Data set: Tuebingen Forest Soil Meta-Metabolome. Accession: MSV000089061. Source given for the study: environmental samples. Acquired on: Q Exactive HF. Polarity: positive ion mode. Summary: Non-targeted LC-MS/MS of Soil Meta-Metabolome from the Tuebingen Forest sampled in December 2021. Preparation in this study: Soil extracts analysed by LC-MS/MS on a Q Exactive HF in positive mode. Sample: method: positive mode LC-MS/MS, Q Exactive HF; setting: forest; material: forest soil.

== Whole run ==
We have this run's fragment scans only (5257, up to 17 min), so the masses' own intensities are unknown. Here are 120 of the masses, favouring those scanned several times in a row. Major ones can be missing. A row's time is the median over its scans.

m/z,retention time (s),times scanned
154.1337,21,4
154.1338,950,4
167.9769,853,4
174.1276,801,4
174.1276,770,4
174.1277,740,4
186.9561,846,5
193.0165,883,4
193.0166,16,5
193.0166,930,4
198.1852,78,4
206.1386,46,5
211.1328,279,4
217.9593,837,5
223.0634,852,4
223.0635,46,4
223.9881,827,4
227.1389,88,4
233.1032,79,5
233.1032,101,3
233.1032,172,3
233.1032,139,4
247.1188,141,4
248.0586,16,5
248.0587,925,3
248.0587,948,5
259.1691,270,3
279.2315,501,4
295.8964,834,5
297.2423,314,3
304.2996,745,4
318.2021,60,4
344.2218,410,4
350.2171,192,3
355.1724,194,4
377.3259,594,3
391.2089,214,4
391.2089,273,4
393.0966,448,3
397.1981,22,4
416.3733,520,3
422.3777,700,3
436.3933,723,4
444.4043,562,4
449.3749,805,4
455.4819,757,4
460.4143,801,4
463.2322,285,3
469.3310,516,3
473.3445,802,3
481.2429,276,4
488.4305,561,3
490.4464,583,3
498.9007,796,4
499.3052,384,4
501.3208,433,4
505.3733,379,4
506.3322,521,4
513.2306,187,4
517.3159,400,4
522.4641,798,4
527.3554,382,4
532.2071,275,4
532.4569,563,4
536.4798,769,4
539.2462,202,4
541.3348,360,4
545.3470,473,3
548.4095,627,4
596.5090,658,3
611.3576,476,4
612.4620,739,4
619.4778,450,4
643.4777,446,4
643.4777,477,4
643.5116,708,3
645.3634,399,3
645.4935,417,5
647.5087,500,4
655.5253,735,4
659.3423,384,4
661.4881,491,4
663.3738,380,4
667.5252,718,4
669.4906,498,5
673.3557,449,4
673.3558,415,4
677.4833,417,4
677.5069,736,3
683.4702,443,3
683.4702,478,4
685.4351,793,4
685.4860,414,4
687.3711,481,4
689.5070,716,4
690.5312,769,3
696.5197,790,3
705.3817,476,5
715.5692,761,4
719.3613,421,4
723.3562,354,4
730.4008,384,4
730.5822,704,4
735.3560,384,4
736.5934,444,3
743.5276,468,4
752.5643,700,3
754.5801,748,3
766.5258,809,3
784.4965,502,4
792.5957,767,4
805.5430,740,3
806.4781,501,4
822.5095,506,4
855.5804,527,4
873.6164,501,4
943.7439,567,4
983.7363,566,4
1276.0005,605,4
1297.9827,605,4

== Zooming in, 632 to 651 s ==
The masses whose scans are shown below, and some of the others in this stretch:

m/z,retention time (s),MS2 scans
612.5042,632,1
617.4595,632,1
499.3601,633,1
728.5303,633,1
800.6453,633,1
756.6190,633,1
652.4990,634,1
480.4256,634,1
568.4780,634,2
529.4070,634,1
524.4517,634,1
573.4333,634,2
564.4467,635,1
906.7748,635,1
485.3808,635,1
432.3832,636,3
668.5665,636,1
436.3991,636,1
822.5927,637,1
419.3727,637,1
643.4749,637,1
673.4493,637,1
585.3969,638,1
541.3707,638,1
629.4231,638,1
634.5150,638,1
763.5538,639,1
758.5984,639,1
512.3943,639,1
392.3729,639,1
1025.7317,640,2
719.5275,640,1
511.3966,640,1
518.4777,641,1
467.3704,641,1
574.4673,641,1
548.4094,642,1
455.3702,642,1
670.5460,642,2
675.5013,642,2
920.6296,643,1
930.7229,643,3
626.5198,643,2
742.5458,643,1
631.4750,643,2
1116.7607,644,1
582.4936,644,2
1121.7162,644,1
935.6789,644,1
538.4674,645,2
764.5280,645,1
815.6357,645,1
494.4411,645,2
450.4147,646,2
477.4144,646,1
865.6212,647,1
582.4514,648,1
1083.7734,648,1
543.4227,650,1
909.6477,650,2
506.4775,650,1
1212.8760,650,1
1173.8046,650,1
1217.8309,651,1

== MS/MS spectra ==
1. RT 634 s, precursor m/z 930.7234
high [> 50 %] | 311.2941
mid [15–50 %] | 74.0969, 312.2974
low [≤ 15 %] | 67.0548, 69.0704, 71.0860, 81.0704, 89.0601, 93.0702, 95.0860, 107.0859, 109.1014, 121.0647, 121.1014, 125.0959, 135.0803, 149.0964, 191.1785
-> Low-mass fragments fit 149.0964 C10H13O+, 135.0803 C9H11O+, 121.0647 C8H9O+, 109.1014 C8H13+, 107.0859 C8H11+, 95.0860 C7H11+, 89.0601 C4H9O2+, 81.0704 C6H9+, 74.0969 C4H12N+, 71.0860 C5H11+.

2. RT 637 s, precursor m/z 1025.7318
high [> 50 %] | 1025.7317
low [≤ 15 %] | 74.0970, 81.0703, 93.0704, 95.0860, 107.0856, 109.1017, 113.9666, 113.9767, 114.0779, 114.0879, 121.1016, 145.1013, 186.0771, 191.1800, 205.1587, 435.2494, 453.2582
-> Low-mass fragments fit 109.1017 C8H13+, 107.0856 C8H11+, 95.0860 C7H11+, 93.0704 C7H9+, 81.0703 C6H9+.

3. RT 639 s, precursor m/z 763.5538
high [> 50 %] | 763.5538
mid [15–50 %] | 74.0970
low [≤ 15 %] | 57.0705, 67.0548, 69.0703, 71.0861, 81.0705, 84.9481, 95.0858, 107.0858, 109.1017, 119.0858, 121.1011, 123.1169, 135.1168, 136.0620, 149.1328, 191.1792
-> Tentative composition C39H80NaO12+. This ion alone may not settle the call.

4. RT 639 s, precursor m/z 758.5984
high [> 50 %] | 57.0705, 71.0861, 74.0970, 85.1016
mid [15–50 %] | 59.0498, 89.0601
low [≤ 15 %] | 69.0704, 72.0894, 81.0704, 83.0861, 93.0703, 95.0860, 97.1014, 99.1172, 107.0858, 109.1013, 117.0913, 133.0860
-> The ion is C39H84NO12+. Estimated probability 0.91.
Fragment ions:
m/z 117.0913 C6H13O2+
m/z 109.1013 C8H13+
m/z 107.0858 C8H11+
m/z 99.1172 C7H15+
m/z 97.1014 C7H13+
m/z 95.0860 C7H11+
m/z 93.0703 C7H9+
m/z 89.0601 C4H9O2+
m/z 85.1016 C6H13+
m/z 83.0861 C6H11+
m/z 81.0704 C6H9+
m/z 71.0861 C5H11+
m/z 69.0704 C5H9+
m/z 59.0498 C3H7O+
m/z 57.0705 C4H9+

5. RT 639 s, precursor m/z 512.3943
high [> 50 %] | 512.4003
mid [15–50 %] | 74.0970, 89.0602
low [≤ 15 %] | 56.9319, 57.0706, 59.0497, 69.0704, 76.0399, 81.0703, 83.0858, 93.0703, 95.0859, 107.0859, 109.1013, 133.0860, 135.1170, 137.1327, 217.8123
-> Low-mass fragments fit 137.1327 C10H17+, 109.1013 C8H13+, 107.0859 C8H11+, 95.0859 C7H11+, 93.0703 C7H9+, 89.0602 C4H9O2+, 83.0858 C6H11+, 81.0703 C6H9+.

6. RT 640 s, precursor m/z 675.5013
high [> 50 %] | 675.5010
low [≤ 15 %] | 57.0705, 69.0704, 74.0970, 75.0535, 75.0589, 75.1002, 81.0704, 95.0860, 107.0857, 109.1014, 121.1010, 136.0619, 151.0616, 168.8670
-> The ion is C35H72NaO10+. This ion alone may not settle the call.

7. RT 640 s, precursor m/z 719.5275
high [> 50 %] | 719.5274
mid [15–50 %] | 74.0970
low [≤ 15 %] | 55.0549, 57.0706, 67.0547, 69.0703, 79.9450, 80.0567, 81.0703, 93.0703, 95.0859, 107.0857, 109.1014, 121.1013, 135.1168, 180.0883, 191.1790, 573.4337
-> The ion is C37H76NaO11+. This ion alone may not settle the call.

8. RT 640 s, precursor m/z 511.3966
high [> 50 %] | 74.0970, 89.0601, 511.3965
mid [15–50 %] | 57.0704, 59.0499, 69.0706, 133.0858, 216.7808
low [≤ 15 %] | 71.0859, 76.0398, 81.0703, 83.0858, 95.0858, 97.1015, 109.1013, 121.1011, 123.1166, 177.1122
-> Tentative composition C33H52NO3+. What was isolated is the M+1 isotope of that ion. Estimated probability 0.57.

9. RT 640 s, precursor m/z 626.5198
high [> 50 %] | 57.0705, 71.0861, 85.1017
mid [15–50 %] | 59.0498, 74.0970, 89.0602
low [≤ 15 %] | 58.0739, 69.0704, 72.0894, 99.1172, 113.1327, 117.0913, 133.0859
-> Tentatively CCCCCCCCCCCCCCOCC(C)OCC(C)OCC(C)OCCOCCOCCOCCOCCO or a related isomer (C33H68O9, [M+NH4]+). Estimated probability 0.51. Likely class: Organooxygen compounds.
Fragment ions:
m/z 117.0913 C6H13O2+
m/z 113.1327 C8H17+
m/z 99.1172 C7H15+
m/z 85.1017 C6H13+
m/z 71.0861 C5H11+
m/z 69.0704 C5H9+
m/z 59.0498 C3H7O+
m/z 57.0705 C4H9+

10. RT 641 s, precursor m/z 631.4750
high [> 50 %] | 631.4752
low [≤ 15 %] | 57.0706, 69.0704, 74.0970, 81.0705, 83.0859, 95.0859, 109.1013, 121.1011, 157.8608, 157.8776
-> Appears at about the same time as scan 9, and together they fit one molecule, C33H68O9, as [M+NH4]+ there and [M+Na]+ here. The ion is then C33H68NaO9+.
Fragment ions:
m/z 631.4752 C33H68NaO9+ (precursor)
m/z 109.1013 C8H13+
m/z 95.0859 C7H11+
m/z 83.0859 C6H11+
m/z 81.0705 C6H9+
m/z 69.0704 C5H9+
m/z 57.0706 C4H9+

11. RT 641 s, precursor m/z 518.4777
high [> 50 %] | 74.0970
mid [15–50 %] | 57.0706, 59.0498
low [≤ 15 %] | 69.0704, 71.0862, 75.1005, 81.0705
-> Tentative composition C30H64NO5+. Estimated probability 0.51.
Fragment ions:
m/z 81.0705 C6H9+
m/z 74.0970 C4H12N+
m/z 71.0862 C5H11+
m/z 69.0704 C5H9+
m/z 59.0498 C3H7O+
m/z 57.0706 C4H9+

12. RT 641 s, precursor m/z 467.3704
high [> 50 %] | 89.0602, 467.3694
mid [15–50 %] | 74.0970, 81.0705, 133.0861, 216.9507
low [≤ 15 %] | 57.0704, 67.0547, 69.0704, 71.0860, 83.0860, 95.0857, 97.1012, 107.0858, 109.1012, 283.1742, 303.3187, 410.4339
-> Tentatively 2-[2-[2-(2-octadec-9-enoxyethoxy)ethoxy]ethoxy]ethanol, CCCCCCCCC=CCCCCCCCCOCCOCCOCCOCCO or a related isomer (C26H52O5, [M+Na]+). This ion alone may not settle the call. Estimated probability 0.51.
Fragment ions:
m/z 467.3694 C26H52NaO5+ (precursor)
m/z 109.1012 C8H13+
m/z 107.0858 C8H11+
m/z 97.1012 C7H13+
m/z 95.0857 C7H11+
m/z 83.0860 C6H11+
m/z 81.0705 C6H9+
m/z 71.0860 C5H11+
m/z 69.0704 C5H9+
m/z 67.0547 C5H7+
m/z 57.0704 C4H9+

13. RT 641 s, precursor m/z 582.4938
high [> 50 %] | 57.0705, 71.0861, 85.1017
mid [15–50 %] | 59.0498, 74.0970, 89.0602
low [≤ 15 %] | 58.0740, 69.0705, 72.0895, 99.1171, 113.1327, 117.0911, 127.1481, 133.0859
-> C31H68NO8+; most likely C31H64O8 as [M+NH4]+. No structure assigned. Estimated probability 0.94.
Candidates for C31H64O8 [M+NH4]+, with the chance of each:
CCCCCCCCCCOCC(C)OCC(C)OCC(C)OCC(C)OCC(C)OCC(C)OCC(C)O (in silico) (0.11)
CCCCCCCCCCCCOCC(C)OCC(C)OCC(C)OCC(C)OCC(C)OCCOCCO (0.06)
CCCCCCCCCCCCCOCC(C)OCC(C)OCC(C)OCC(C)OCCOCCOCCO (0.05)
other (0.78)
Fragment ions:
m/z 127.1481 C9H19+
m/z 117.0911 C6H13O2+
m/z 113.1327 C8H17+
m/z 99.1171 C7H15+
m/z 85.1017 C6H13+
m/z 71.0861 C5H11+
m/z 69.0705 C5H9+
m/z 59.0498 C3H7O+
m/z 57.0705 C4H9+

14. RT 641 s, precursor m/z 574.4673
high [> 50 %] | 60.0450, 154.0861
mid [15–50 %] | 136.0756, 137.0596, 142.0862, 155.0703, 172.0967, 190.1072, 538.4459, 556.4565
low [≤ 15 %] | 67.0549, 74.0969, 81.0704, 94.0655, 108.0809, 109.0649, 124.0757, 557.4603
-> Mass differences fit H2O to 556.4565. Low-mass fragments fit 172.0967 C8H14NO3+, 155.0703 C8H11O3+, 154.0861 C8H12NO2+, 142.0862 C7H12NO2+, 136.0756 C8H10NO+, 124.0757 C7H10NO+, 109.0649 C7H9O+, 108.0809 C7H10N+, 94.0655 C6H8N+, 74.0969 C4H12N+.

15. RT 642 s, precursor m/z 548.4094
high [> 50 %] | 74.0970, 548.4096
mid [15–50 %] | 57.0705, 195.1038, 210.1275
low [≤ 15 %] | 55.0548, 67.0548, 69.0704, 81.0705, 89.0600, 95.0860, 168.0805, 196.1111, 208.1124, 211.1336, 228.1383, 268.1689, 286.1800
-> Tentative formulas, best first: C36H54NO3+ 0.70. Assuming C36H54NO3+: fragments: 286.1800 C18H24NO2+, 268.1689 C18H22NO+, 228.1383 C15H18NO+, 210.1275 C15H16N+, 208.1124 C15H14N+, 168.0805 C12H10N+, 95.0860 C7H11+, 81.0705 C6H9+, 74.0970 C4H12N+, 69.0704 C5H9+, 67.0548 C5H7+, 57.0705 C4H9+, 55.0548 C4H7+.

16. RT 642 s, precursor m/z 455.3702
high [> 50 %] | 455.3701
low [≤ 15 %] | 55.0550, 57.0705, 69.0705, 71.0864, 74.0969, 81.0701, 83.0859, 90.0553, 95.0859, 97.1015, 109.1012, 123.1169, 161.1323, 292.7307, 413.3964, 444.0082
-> C25H52NaO5+; most likely C25H52O5 as [M+Na]+. No structure assigned. This ion alone may not settle the call. Estimated probability 0.72.
Fragment ions:
m/z 455.3701 C25H52NaO5+ (precursor)
m/z 161.1323 C12H17+
m/z 109.1012 C8H13+
m/z 97.1015 C7H13+
m/z 95.0859 C7H11+
m/z 83.0859 C6H11+
m/z 81.0701 C6H9+
m/z 71.0864 C5H11+
m/z 69.0705 C5H9+
m/z 57.0705 C4H9+
m/z 55.0550 C4H7+

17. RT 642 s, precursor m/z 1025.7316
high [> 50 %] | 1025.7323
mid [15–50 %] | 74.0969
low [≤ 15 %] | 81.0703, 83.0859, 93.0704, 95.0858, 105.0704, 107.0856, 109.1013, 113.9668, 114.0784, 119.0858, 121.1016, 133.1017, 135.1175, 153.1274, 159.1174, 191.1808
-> Low-mass fragments fit 153.1274 C10H17O+, 119.0858 C9H11+, 109.1013 C8H13+, 107.0856 C8H11+, 105.0704 C8H9+, 95.0858 C7H11+, 93.0704 C7H9+, 83.0859 C6H11+, 81.0703 C6H9+, 74.0969 C4H12N+.

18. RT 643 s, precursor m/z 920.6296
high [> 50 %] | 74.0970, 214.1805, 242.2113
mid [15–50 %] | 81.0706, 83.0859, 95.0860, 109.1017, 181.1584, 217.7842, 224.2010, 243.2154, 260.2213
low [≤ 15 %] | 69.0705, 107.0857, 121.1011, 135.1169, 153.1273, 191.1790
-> Low-mass fragments fit 153.1273 C10H17O+, 109.1017 C8H13+, 107.0857 C8H11+, 95.0860 C7H11+, 83.0859 C6H11+.

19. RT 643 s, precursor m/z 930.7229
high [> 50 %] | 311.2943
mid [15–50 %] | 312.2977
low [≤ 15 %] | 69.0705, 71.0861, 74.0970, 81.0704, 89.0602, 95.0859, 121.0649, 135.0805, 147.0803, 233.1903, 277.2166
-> Low-mass fragments fit 147.0803 C10H11O+, 135.0805 C9H11O+, 121.0649 C8H9O+, 95.0859 C7H11+, 89.0602 C4H9O2+, 81.0704 C6H9+.

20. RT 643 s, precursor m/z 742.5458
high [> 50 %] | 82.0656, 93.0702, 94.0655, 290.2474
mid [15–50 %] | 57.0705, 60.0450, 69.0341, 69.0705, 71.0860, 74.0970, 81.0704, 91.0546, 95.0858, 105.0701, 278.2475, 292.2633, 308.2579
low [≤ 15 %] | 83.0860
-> Tentative formulas, best first: C41H76NO10+ 0.74. Top candidate: [M+H]+ of C41H75NO10. Assuming C41H76NO10+: fragments: 308.2579 C19H34NO2+, 292.2633 C19H34NO+, 290.2474 C19H32NO+, 278.2475 C18H32NO+, 105.0701 C8H9+, 95.0858 C7H11+, 94.0655 C6H8N+, 93.0702 C7H9+, 91.0546 C7H7+, 83.0860 C6H11+, 82.0656 C5H8N+, 81.0704 C6H9+, 74.0970 C4H12N+, 71.0860 C5H11+, 69.0705 C5H9+, 69.0341 C4H5O+, 60.0450 C2H6NO+, 57.0705 C4H9+.

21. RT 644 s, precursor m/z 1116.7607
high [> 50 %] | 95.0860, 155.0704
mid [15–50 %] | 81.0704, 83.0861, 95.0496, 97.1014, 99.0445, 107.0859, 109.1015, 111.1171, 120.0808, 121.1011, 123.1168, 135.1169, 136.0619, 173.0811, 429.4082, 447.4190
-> Low-mass fragments fit 173.0811 C8H13O4+, 155.0704 C8H11O3+, 136.0619 C5H6N5+, 120.0808 C8H10N+, 111.1171 C8H15+, 109.1015 C8H13+, 107.0859 C8H11+, 99.0445 C5H7O2+, 97.1014 C7H13+, 95.0860 C7H11+, 95.0496 C6H7O+, 83.0861 C6H11+.

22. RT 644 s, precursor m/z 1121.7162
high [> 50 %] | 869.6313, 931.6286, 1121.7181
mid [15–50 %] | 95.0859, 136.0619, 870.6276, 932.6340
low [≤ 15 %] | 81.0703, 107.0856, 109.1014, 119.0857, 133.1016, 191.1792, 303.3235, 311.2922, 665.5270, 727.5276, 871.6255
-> Low-mass fragments fit 136.0619 C5H6N5+, 119.0857 C9H11+, 109.1014 C8H13+, 107.0856 C8H11+, 95.0859 C7H11+, 81.0703 C6H9+.

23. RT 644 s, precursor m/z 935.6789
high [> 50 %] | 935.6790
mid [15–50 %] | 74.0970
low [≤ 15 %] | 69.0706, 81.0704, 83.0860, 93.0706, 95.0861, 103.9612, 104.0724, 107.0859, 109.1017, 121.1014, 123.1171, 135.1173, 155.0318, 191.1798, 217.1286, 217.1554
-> Low-mass fragments fit 109.1017 C8H13+, 107.0859 C8H11+, 95.0861 C7H11+, 83.0860 C6H11+, 81.0704 C6H9+.

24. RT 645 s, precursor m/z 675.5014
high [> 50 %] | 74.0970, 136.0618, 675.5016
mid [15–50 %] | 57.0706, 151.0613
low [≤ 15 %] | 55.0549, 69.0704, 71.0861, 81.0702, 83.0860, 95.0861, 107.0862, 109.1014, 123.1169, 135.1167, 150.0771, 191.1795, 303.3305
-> Tentative composition C35H72NaO10+. This ion alone may not settle the call.

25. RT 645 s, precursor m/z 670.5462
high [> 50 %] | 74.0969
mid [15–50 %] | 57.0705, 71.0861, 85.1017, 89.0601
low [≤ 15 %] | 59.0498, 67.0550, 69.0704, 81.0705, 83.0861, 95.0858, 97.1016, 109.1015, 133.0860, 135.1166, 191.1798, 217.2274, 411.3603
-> The ion is C35H76NO10+. Estimated probability 0.96. Likely class: Organooxygen compounds. This scan alone may not settle the call.
Fragment ions:
m/z 191.1798 C14H23+
m/z 109.1015 C8H13+
m/z 97.1016 C7H13+
m/z 95.0858 C7H11+
m/z 85.1017 C6H13+
m/z 83.0861 C6H11+
m/z 81.0705 C6H9+
m/z 71.0861 C5H11+
m/z 69.0704 C5H9+
m/z 67.0550 C5H7+
m/z 59.0498 C3H7O+
m/z 57.0705 C4H9+

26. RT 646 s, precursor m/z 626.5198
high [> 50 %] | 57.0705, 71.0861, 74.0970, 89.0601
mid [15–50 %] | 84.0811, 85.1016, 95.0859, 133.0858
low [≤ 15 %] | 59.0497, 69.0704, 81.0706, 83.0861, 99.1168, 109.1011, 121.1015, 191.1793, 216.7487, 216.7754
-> Tentative composition C33H72NO9+. The call may need more than this one scan. Estimated probability 0.51.
Fragment ions:
m/z 191.1793 C14H23+
m/z 109.1011 C8H13+
m/z 99.1168 C7H15+
m/z 95.0859 C7H11+
m/z 85.1016 C6H13+
m/z 83.0861 C6H11+
m/z 81.0706 C6H9+
m/z 71.0861 C5H11+
m/z 69.0704 C5H9+
m/z 59.0497 C3H7O+
m/z 57.0705 C4H9+

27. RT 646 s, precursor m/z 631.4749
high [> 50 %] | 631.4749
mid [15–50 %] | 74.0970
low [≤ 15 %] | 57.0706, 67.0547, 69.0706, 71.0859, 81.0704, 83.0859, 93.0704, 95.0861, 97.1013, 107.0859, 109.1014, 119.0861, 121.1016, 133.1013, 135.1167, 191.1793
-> Elutes with scan 9, and together they fit one molecule, C33H68O9, as [M+NH4]+ there and [M+Na]+ here. So this ion is probably C33H68NaO9+.
Fragment ions:
m/z 631.4749 C33H68NaO9+ (precursor)
m/z 191.1793 C14H23+
m/z 119.0861 C9H11+
m/z 109.1014 C8H13+
m/z 107.0859 C8H11+
m/z 97.1013 C7H13+
m/z 95.0861 C7H11+
m/z 93.0704 C7H9+
m/z 83.0859 C6H11+
m/z 81.0704 C6H9+
m/z 71.0859 C5H11+
m/z 69.0706 C5H9+
m/z 67.0547 C5H7+
m/z 57.0706 C4H9+

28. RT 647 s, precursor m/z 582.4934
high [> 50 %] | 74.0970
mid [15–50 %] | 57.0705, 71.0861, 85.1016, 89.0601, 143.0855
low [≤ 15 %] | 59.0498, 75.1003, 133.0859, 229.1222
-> Tentative composition C31H68NO8+. Estimated probability 0.66.
Fragment ions:
m/z 143.0855 C11H11+
m/z 85.1016 C6H13+
m/z 71.0861 C5H11+
m/z 59.0498 C3H7O+
m/z 57.0705 C4H9+

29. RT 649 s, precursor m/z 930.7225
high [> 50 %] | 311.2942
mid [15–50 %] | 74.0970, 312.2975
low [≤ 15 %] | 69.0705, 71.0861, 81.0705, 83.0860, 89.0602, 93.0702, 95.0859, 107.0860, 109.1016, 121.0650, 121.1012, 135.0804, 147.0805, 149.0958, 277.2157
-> Low-mass fragments fit 149.0958 C10H13O+, 135.0804 C9H11O+, 121.0650 C8H9O+, 109.1016 C8H13+, 107.0860 C8H11+, 95.0859 C7H11+, 89.0602 C4H9O2+.

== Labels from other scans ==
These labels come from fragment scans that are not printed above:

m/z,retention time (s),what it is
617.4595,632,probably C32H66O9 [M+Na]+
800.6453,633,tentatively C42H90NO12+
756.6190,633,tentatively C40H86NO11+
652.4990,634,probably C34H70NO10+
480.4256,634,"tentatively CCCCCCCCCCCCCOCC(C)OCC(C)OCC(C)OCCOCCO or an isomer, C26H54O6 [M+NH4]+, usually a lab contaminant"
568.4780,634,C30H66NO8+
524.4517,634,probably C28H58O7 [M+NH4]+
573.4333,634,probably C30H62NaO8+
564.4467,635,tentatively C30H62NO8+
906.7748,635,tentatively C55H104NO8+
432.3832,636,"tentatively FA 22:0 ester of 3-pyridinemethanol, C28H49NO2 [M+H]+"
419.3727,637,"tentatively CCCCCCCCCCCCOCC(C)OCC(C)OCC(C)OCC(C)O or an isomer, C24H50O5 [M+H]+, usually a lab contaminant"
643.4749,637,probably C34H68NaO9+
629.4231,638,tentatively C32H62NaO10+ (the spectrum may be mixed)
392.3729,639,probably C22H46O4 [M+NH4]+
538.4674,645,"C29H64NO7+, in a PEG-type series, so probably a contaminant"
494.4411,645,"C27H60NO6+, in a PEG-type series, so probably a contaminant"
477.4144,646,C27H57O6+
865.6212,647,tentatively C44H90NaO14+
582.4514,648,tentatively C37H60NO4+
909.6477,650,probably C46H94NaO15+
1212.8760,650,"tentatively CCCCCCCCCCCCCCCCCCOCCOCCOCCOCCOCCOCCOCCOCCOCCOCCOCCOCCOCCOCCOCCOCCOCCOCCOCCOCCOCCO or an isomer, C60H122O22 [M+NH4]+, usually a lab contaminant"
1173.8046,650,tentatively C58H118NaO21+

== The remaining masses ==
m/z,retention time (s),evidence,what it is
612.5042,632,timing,probably [M+NH4]+ of the molecule that gives 617.4595 (C32H66O9)
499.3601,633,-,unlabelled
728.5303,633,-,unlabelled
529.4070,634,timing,probably [M+Na]+ of the molecule that gives 524.4517 (C28H58O7)
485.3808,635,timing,"probably [M+Na]+ of the molecule that gives 480.4256 (tentatively CCCCCCCCCCCCCOCC(C)OCC(C)OCC(C)OCCOCCO or an isomer), usually a lab contaminant"
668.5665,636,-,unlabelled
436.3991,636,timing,"probably [M+NH4]+ of the molecule that gives 419.3727 (tentatively CCCCCCCCCCCCOCC(C)OCC(C)OCC(C)OCC(C)O or an isomer), usually a lab contaminant"
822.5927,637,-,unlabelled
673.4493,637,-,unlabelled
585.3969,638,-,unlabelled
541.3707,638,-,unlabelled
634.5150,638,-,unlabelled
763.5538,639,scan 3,tentatively C39H80NaO12+
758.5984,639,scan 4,C39H84NO12+
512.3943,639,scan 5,unlabelled
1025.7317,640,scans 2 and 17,unlabelled
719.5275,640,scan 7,probably C37H76NaO11+
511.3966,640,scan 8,perhaps an isotope peak of C33H52NO3+
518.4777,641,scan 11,tentatively C30H64NO5+
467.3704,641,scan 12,"tentatively 2-[2-[2-(2-octadec-9-enoxyethoxy)ethoxy]ethoxy]ethanol or an isomer, C26H52O5 [M+Na]+, usually a lab contaminant"
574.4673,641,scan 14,unlabelled
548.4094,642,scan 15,unlabelled
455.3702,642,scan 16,probably C25H52O5 [M+Na]+
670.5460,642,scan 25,"probably C35H76NO10+, in a PEG-type series, so probably a contaminant"
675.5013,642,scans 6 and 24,probably C35H72NaO10+
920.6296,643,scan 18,unlabelled
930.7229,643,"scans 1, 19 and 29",unlabelled
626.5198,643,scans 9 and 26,"tentatively CCCCCCCCCCCCCCOCC(C)OCC(C)OCC(C)OCCOCCOCCOCCOCCO or an isomer, C33H68O9 [M+NH4]+, usually a lab contaminant"
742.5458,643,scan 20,unlabelled
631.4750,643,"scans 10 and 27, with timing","probably [M+Na]+ of the molecule that gives 626.5198 (C33H68O9), usually a lab contaminant"
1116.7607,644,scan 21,unlabelled
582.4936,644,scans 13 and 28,"probably C31H64O8 [M+NH4]+, in a PEG-type series, so probably a contaminant"
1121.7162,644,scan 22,unlabelled
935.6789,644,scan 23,unlabelled
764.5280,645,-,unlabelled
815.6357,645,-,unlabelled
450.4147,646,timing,probably [M+NH4]+ of the molecule that gives 455.3702 (C25H52O5)
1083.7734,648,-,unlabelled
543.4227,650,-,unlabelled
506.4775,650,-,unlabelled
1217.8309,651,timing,"probably [M+Na]+ of the molecule that gives 1212.8760 (C60H122O22), usually a lab contaminant"

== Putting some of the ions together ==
- At 632 s, 2 masses probably come from one molecule, C32H66O9: 617.4595 [M+Na]+ and 612.5042 [M+NH4]+.
- At 634 s, 2 masses probably come from one molecule, tentatively CCCCCCCCCCCCCOCC(C)OCC(C)OCC(C)OCCOCCO or an isomer (C26H54O6), usually a lab contaminant: 480.4256 [M+NH4]+ and 485.3808 [M+Na]+.
- At 634 s, 2 masses probably come from one molecule, C28H58O7: 524.4517 [M+NH4]+ and 529.4070 [M+Na]+.
- At 637 s, 2 masses probably come from one molecule, tentatively CCCCCCCCCCCCOCC(C)OCC(C)OCC(C)OCC(C)O or an isomer (C24H50O5), usually a lab contaminant: 419.3727 [M+H]+ and 436.3991 [M+NH4]+.
- At 642 s, 2 masses probably come from one molecule, C25H52O5: 455.3702 [M+Na]+ and 450.4147 [M+NH4]+.
- At 643 s, 2 masses probably come from one molecule, tentatively CCCCCCCCCCCCCCOCC(C)OCC(C)OCC(C)OCCOCCOCCOCCOCCO or an isomer (C33H68O9), usually a lab contaminant: 626.5198 [M+NH4]+ and 631.4750 [M+Na]+.
- At 650 s, 2 masses probably come from one molecule, tentatively CCCCCCCCCCCCCCCCCCOCCOCCOCCOCCOCCOCCOCCOCCOCCOCCOCCOCCOCCOCCOCCOCCOCCOCCOCCOCCOCCO or an isomer (C60H122O22), usually a lab contaminant: 1212.8760 [M+NH4]+ and 1217.8309 [M+Na]+.